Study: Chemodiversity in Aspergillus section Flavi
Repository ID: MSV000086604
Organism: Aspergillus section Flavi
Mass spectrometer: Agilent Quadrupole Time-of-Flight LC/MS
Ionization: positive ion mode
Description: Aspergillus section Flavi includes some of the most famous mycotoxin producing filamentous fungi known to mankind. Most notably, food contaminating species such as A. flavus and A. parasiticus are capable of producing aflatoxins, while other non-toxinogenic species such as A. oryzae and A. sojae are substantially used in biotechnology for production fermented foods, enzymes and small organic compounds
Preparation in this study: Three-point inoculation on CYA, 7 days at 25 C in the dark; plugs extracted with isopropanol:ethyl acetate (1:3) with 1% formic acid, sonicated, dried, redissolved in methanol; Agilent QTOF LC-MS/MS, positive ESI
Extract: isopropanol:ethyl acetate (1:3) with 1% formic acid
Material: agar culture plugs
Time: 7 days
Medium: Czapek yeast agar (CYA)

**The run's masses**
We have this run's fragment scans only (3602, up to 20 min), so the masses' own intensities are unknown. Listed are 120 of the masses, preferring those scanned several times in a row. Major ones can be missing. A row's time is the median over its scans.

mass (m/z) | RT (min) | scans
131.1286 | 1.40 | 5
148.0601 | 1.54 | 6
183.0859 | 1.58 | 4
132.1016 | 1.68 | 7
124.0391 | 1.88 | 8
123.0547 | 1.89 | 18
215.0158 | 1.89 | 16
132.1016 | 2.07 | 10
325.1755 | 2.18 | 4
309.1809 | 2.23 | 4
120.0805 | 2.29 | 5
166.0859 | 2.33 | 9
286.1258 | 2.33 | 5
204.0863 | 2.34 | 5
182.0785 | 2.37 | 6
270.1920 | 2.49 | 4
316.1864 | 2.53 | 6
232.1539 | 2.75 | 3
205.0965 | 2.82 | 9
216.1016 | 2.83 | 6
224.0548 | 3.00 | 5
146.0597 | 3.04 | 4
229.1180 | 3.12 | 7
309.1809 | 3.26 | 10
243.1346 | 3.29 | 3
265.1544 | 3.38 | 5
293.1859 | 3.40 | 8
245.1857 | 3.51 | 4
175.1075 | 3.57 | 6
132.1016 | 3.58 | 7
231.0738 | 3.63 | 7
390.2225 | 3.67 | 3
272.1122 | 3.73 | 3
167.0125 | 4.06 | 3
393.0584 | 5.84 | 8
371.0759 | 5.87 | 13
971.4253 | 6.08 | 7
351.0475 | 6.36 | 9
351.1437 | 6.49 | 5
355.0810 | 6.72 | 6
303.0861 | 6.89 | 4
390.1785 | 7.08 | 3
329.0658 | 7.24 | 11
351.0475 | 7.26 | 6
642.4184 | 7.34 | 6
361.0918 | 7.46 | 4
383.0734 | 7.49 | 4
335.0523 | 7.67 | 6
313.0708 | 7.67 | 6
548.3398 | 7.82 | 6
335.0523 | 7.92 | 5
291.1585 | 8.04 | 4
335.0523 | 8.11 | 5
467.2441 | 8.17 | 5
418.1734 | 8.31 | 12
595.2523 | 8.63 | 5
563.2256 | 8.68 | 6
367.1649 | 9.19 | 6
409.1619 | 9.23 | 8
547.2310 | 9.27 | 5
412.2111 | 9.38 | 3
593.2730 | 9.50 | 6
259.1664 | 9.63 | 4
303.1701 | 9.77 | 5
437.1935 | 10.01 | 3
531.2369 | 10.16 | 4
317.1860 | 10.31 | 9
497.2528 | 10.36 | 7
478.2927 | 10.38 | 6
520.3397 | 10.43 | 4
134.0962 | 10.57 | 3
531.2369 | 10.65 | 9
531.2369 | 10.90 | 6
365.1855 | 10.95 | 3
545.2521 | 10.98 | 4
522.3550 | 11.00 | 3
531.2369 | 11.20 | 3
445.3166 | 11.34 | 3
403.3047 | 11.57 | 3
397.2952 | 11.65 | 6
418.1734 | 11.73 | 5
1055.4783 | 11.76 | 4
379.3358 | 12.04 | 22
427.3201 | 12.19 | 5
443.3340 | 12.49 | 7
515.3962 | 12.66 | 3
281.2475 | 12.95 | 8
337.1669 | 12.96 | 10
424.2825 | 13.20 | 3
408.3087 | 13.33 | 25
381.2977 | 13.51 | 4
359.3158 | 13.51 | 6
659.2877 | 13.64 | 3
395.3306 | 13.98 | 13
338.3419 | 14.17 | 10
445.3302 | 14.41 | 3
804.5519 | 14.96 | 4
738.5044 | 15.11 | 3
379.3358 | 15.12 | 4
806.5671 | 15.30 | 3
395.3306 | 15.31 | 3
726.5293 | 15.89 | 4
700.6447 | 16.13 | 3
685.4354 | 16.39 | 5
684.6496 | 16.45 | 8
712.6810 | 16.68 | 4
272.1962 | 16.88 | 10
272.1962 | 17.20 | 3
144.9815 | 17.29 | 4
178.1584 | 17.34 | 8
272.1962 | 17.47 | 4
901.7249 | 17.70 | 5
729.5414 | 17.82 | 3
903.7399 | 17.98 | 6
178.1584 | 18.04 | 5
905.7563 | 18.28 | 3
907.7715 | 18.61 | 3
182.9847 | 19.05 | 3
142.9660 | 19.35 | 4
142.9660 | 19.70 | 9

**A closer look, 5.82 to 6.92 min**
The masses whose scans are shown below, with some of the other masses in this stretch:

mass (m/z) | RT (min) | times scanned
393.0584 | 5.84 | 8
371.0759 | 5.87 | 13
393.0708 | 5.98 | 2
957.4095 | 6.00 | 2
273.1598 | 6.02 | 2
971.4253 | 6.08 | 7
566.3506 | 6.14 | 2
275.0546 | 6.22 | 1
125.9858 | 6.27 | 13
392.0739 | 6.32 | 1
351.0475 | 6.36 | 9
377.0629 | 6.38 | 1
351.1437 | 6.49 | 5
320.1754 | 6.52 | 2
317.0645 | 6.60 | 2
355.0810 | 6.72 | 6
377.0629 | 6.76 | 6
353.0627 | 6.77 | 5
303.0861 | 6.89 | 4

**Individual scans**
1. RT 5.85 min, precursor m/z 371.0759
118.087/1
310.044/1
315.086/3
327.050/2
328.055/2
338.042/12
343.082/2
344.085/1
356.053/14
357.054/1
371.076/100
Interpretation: Fragments: 343.082 C18H15O7+, 327.050 C17H11O7+, 315.086 C17H15O6+. Ion C19H15O8+, likely [M+H]+ of C19H14O8; structure open.

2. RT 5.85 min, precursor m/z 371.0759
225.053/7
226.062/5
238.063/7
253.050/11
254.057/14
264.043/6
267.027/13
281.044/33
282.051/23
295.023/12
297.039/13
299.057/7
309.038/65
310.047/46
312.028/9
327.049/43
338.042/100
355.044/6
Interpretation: Fragments: 327.049 C17H11O7+, 309.038 C17H9O6+, 297.039 C16H9O6+, 281.044 C16H9O5+. Ion C19H15O8+, likely [M+H]+ of C19H14O8; structure open.

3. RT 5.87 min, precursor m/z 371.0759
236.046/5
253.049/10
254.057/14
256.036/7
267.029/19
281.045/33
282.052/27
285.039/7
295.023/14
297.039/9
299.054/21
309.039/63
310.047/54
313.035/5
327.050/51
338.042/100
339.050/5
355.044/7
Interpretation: Peaks explained: 327.050 C17H11O7+, 309.039 C17H9O6+, 299.054 C16H11O6+, 297.039 C16H9O6+, 281.045 C16H9O5+, 253.049 C15H9O4+. Ion C19H15O8+, likely [M+H]+ of C19H14O8; structure open.

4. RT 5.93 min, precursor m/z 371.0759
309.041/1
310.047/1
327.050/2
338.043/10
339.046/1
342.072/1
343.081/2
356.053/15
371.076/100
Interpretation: Peaks explained: 343.081 C18H15O7+, 327.050 C17H11O7+. Ion C19H15O8+, likely [M+H]+ of C19H14O8; structure open.

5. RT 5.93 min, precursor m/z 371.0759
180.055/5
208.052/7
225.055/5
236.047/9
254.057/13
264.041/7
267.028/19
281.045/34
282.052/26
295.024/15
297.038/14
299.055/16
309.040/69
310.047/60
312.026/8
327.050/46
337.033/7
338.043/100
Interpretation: Fragment formulas: 327.050 C17H11O7+, 309.040 C17H9O6+. Ion C19H15O8+, likely [M+H]+ of C19H14O8; structure open.

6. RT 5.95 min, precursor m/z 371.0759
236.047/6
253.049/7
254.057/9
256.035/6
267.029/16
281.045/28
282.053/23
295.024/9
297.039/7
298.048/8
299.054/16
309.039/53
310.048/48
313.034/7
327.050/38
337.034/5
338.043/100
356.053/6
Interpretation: Peaks explained: 327.050 C17H11O7+, 313.034 C16H9O7+, 309.039 C17H9O6+, 299.054 C16H11O6+, 281.045 C16H9O5+, 253.049 C15H9O4+. Ion C19H15O8+, likely [M+H]+ of C19H14O8; structure open.

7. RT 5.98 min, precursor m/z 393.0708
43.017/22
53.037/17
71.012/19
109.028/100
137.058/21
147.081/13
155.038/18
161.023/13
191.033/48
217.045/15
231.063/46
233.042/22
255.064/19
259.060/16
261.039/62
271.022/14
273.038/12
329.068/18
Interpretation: By mass alone: 71.012 C3H3O2+. Ranked ion formulas (unconfirmed): C12H17N4O9S+, score 0.35.

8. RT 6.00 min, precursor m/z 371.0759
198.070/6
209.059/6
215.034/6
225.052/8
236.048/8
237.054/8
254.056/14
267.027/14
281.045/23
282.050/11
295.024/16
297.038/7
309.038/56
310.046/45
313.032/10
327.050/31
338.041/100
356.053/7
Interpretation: Assigned ions: 327.050 C17H11O7+, 309.038 C17H9O6+, 281.045 C16H9O5+. Ion C19H15O8+, likely [M+H]+ of C19H14O8; structure open.

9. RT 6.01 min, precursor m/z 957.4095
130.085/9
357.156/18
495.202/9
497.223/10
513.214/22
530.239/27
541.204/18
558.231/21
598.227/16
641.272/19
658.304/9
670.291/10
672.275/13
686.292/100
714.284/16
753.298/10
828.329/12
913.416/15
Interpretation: Losses from the precursor: CO2 to 913.416.

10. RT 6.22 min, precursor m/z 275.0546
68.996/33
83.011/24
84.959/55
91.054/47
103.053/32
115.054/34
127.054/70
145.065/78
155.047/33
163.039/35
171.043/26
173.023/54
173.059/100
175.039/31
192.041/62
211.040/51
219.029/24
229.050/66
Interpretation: Losses from the precursor: CH2O2 to 229.050, CH2O2 + H2O to 211.040. Assigned ions: 229.050 C13H9O4+, 173.059 C11H9O2+, 145.065 C10H9O+, 127.054 C10H7+. [M+H]+ of C14H10O6; best candidate, uncertain: Parasperone A, O=c1cc(CO)oc2cc3cc(O)cc(O)c3c(O)c12.
Ranked candidates for C14H10O6 [M+H]+: 67% Parasperone A, O=c1cc(CO)oc2cc3cc(O)cc(O)c3c(O)c12; 3% O=C1OC(c2oc(CO)cc(=O)c2O)c2ccccc21; 30% something else

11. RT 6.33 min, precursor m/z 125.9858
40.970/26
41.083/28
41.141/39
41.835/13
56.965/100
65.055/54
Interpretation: Likely inorganic or metal-containing ion. This scan alone may not settle the call.

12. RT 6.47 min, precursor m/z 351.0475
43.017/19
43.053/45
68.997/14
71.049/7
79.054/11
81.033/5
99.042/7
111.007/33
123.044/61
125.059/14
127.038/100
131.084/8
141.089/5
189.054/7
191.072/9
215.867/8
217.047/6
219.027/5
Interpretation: Ion formula probably C17H12NaO7+. This scan alone may not settle the call.

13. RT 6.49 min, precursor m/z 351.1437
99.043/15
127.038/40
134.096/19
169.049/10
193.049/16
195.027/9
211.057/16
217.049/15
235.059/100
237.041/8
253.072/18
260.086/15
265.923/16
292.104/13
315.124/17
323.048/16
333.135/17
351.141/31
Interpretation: Assigned product ions: 235.059 C12H11O5+, 217.049 C12H9O4+, 193.049 C10H9O4+, 169.049 C8H9O4+, 127.038 C6H7O3+, 99.043 C5H7O2+. Ion formula probably C18H23O7+.
Ranked candidates for C18H22O7 [M+H]+: 7% CC1CC=CC(O)C(O)CCC2OC2c2cc(O)cc(O)c2C(=O)O1; 4% CC1CC=CC(O)C(O)CCC(=O)Cc2cc(O)cc(O)c2C(=O)O1; 89% something else

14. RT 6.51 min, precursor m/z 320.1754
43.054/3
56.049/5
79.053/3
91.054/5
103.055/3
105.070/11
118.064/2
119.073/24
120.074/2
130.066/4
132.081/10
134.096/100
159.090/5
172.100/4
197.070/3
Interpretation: Fragment formulas: 159.090 C10H11N2+, 134.096 C9H12N+, 132.081 C9H10N+, 105.070 C8H9+, 91.054 C7H7+, 56.049 C3H6N+. Ion formula probably C20H22N3O+.
Ranked candidates for C20H21N3O [M+H]+: 13% CNC(Cc1ccccc1)C(=O)NC=Cc1c[nH]c2ccccc12 (in silico); 87% something else

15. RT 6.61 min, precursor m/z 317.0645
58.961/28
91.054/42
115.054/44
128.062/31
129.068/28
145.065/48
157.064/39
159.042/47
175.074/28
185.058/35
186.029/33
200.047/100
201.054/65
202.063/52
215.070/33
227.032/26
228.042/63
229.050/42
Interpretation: Peaks explained: 229.050 C13H9O4+, 201.054 C12H9O3+, 157.064 C11H9O+, 145.065 C10H9O+, 115.054 C9H7+, 91.054 C7H7+. Composition C16H13O7+; not identified further.

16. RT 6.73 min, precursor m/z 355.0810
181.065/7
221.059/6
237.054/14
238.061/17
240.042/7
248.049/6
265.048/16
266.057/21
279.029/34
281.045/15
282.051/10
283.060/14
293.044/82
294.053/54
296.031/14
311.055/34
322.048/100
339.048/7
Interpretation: Fragments: 311.055 C17H11O6+, 293.044 C17H9O5+, 265.048 C16H9O4+. Ion C19H15O7+, likely [M+H]+ of C19H14O7; structure open.

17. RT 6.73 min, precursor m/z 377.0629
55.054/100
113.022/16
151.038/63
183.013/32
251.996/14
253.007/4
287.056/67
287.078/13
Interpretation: Comes out with scan 16, and the two masses fit one molecule, C19H14O7, as [M+H]+ there and [M+Na]+ here. So this ion is probably C19H14NaO7+.

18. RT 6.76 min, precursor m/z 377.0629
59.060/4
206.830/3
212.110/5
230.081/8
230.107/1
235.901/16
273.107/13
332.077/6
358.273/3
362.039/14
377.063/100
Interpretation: Appears at about the same time as scan 16, and together they fit one molecule, C19H14O7, as [M+H]+ there and [M+Na]+ here. That would make the ion C19H14NaO7+.

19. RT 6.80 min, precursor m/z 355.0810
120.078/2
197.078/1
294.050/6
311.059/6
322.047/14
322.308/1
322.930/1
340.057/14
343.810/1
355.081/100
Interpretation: Ion C19H15O7+, likely [M+H]+ of C19H14O7; structure open.
Ranked candidates for C19H14O7 [M+H]+: 16% COc1c2c(c3oc4cccc(O)c4c(=O)c3c1OC)C1C=COC1O2; 7% COc1ccc(O)c2c(=O)c3c(OC)c4c(cc3oc12)C1C=COC1O4; 6% COc1cccc2oc3c4c(c(O)c(OC)c3c(=O)c12)OC1OC=CC41 (in silico); 4% COc1c(O)ccc2oc3c4c(cc(OC)c3c(=O)c12)OC1OC=CC41 (in silico); 67% something else

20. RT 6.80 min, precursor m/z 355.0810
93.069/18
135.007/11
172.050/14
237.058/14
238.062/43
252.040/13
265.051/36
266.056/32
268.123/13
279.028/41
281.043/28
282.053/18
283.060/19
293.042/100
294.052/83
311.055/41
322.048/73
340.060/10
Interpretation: Assigned product ions: 311.055 C17H11O6+, 293.042 C17H9O5+. Ion C19H15O7+, likely [M+H]+ of C19H14O7; structure open.

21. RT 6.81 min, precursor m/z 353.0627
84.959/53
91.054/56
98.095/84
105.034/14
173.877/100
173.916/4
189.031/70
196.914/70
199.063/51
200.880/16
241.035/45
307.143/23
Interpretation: Ion formula probably C17H14NaO7+. This scan alone may not settle the call. Much of the strong signal is not assigned to this ion.

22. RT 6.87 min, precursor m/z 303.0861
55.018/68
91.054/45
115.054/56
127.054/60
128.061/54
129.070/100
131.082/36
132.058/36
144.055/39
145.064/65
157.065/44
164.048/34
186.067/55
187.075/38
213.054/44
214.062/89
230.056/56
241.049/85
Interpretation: Fragment formulas: 241.049 C14H9O4+, 145.064 C10H9O+, 129.070 C10H9+, 55.018 C3H3O+. Ion C16H15O6+, likely [M+H]+ of C16H14O6; structure open.
Ranked candidates for C16H14O6 [M+H]+: 30% Parasiticol, COc1cc2c(c3oc(=O)cc(CCO)c13)C1C=COC1O2; 70% something else

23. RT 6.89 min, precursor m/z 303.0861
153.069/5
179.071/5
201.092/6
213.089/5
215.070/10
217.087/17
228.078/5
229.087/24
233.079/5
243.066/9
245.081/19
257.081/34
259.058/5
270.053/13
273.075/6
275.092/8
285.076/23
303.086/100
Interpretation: Fragments: 285.076 C16H13O5+, 257.081 C15H13O4+, 245.081 C14H13O4+, 243.066 C14H11O4+, 229.087 C14H13O3+, 215.070 C13H11O3+. Ion C16H15O6+, likely [M+H]+ of C16H14O6; structure open.

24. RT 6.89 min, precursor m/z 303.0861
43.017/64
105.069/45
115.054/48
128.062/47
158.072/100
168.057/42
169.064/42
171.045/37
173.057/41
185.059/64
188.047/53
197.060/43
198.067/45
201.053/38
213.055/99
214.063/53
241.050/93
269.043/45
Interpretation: Fragment formulas: 241.050 C14H9O4+, 185.059 C12H9O2+, 115.054 C9H7+, 43.017 C2H3O+. Ion C16H15O6+, likely [M+H]+ of C16H14O6; structure open.

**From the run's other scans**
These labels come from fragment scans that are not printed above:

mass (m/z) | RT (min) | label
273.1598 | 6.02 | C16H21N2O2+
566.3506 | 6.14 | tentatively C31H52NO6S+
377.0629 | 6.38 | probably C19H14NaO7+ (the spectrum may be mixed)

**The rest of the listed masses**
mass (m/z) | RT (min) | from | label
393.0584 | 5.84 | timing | probably [M+Na]+ of the molecule that gives 371.0759 (C19H14O8)
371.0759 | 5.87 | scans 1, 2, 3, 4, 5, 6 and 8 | probably C19H14O8 [M+H]+
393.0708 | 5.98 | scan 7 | no label
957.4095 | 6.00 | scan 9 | no label
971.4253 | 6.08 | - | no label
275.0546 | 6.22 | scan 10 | tentatively Parasperone A, C14H10O6 [M+H]+
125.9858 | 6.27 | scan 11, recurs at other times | probably an inorganic or metal-containing ion (perhaps background, or a peak's tail)
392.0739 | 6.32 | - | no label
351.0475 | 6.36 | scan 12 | tentatively C17H12NaO7+
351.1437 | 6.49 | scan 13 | tentatively C18H23O7+
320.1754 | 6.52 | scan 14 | tentatively C20H22N3O+
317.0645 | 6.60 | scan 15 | C16H13O7+
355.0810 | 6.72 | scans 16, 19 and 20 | probably C19H14O7 [M+H]+
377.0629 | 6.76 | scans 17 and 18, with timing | probably [M+Na]+ of the molecule that gives 355.0810 (C19H14O7)
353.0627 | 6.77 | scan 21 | tentatively C17H14NaO7+ (the spectrum may be mixed)
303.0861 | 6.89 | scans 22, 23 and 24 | probably C16H14O6 [M+H]+

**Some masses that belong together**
- At 5.87 min, 2 masses probably come from one molecule, C19H14O8: 371.0759 [M+H]+ and 393.0584 [M+Na]+.
- At 6.72 min, 2 masses probably come from one molecule, C19H14O7: 355.0810 [M+H]+ and 377.0629 [M+Na]+.